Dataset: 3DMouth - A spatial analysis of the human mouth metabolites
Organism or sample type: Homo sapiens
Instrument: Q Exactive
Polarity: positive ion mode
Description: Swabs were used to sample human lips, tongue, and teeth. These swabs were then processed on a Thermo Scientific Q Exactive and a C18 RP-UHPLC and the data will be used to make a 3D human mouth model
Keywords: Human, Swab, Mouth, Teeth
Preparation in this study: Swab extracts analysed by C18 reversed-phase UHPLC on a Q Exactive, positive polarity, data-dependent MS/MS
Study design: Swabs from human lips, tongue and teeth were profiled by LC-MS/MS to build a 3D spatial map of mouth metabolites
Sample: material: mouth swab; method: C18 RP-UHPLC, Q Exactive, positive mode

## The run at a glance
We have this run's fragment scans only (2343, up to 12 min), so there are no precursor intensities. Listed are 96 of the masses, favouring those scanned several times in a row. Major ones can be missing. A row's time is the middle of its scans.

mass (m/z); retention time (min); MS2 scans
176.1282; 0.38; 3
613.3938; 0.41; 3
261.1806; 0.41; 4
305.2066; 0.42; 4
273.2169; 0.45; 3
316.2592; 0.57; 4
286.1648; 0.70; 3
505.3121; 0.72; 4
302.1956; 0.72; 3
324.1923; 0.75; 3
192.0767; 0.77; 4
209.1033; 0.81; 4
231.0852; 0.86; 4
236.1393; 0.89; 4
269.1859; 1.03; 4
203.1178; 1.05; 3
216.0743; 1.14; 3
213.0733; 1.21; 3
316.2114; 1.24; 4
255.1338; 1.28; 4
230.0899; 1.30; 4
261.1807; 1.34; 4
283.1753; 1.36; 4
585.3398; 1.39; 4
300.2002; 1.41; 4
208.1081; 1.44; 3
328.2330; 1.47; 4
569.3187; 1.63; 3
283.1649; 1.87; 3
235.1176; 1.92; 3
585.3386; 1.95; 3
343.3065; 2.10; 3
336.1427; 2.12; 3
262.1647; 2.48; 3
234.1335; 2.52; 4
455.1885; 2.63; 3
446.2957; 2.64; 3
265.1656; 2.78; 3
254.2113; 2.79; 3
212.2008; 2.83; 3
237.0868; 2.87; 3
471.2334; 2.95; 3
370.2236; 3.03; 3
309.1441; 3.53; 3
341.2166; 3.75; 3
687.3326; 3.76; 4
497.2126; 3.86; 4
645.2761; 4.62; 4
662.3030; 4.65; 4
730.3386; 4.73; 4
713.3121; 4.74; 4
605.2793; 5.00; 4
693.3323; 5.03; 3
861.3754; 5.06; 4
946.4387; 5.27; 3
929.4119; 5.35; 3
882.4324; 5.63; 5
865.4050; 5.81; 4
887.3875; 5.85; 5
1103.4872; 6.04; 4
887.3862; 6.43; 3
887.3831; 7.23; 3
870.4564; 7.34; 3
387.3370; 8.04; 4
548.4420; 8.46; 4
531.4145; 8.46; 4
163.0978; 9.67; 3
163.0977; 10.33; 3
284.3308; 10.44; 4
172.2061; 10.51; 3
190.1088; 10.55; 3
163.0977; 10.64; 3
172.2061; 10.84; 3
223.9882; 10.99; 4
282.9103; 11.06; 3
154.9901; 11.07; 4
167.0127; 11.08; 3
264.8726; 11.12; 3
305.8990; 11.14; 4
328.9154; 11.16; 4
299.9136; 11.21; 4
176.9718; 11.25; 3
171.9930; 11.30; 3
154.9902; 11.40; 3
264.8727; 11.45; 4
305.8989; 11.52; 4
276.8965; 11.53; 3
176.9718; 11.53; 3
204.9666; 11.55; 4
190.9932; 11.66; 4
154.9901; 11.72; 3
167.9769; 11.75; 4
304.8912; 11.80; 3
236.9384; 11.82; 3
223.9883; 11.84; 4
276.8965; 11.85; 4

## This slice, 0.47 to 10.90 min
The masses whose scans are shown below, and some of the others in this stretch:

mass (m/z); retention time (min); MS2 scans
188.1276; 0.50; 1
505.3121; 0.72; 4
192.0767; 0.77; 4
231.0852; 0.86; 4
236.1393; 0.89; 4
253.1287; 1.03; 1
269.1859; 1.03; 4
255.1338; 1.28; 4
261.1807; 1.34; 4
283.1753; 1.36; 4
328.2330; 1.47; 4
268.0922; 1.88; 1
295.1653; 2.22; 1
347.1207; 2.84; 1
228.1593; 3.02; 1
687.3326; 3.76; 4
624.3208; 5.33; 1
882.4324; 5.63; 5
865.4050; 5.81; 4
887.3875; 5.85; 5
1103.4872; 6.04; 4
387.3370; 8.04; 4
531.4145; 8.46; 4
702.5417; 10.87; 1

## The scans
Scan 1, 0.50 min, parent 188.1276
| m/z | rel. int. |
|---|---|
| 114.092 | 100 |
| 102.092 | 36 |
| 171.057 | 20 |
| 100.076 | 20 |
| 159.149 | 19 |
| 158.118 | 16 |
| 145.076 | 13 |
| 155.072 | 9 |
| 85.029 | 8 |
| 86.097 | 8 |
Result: The ion is C9H18NO3+. (p = 0.99)

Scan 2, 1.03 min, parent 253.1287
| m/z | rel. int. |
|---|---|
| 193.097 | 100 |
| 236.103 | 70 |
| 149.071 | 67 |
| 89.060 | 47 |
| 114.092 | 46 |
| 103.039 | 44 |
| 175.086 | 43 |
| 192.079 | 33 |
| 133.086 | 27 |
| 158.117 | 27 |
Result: Ion C11H17N4O3+; neutral C11H16N4O3, RDBE 6; structure open.

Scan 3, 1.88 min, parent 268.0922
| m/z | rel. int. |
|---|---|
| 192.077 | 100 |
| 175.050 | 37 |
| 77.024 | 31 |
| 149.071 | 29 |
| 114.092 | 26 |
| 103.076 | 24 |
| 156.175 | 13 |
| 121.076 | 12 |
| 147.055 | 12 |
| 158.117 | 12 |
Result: Likely formula C11H13N3O5 ([M+H]+, ion C11H14N3O5+). (p = 0.97) Class: Benzene and substituted derivatives.

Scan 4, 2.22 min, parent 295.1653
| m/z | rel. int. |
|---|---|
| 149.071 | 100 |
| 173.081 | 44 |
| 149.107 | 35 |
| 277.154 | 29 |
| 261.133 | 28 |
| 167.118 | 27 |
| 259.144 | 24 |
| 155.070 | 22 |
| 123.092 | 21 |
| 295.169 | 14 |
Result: Ion formula probably C15H23N2O4+. (p = 0.79)

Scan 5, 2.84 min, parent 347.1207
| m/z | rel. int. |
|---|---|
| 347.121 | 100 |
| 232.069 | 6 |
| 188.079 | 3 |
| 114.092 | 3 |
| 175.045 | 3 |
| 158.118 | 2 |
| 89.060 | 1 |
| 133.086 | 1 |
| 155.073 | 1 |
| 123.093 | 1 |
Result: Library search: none. Tentative formulas, best first: C12H19N4O8+, score 0.17. Small ions: 123.093 C7H11N2+, 89.060 C4H9O2+.

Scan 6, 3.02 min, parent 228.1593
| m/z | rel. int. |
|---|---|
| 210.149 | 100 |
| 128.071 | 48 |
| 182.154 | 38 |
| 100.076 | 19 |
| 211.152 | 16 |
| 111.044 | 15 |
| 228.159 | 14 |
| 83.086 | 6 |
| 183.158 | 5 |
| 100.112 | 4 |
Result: Likely formula C12H21NO3 ([M+H]+, ion C12H22NO3+). (p = 0.98).
Possible structures for C12H21NO3 [M+H]+ (probability):
  6-(cyclohexylamino)-6-oxohexanoic acid, O=C(O)CCCCC(=O)NC1CCCCC1 0.24
  other 0.76

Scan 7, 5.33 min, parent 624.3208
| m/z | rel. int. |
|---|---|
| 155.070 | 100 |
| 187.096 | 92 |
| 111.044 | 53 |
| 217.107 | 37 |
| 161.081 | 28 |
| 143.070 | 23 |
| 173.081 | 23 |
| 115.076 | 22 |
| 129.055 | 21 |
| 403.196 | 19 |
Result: Likely formula C28H46O14 ([M+NH4]+, ion C28H50NO14+). (p = 0.97)

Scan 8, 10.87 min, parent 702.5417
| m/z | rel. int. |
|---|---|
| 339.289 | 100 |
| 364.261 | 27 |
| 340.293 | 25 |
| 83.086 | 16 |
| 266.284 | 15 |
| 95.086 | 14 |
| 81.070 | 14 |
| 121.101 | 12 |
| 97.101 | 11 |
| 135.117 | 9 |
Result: The ion is C39H77NO7P+. (p = 0.99) Class: Glycerophospholipids.

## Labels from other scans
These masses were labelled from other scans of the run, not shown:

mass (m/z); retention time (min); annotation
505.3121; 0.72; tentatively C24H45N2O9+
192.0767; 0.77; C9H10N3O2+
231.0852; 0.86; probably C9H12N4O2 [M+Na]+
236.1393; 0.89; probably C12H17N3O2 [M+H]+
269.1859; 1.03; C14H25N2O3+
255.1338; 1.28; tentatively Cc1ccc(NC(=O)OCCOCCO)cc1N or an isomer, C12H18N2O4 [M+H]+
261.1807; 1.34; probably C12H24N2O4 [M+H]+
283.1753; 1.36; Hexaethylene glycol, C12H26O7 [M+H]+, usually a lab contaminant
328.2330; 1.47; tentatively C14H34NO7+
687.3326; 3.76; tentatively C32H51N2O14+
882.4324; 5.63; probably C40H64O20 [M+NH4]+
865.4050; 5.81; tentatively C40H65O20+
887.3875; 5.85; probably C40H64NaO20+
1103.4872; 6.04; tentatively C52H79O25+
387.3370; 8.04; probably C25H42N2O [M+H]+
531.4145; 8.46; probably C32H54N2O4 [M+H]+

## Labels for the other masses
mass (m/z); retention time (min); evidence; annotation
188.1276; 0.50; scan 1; C9H18NO3+
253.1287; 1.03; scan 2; C11H17N4O3+
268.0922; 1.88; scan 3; probably C11H13N3O5 [M+H]+
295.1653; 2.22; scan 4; tentatively C15H23N2O4+
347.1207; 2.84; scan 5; unlabelled
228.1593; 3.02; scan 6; probably C12H21NO3 [M+H]+
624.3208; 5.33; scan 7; probably C28H46O14 [M+NH4]+
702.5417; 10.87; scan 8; C39H77NO7P+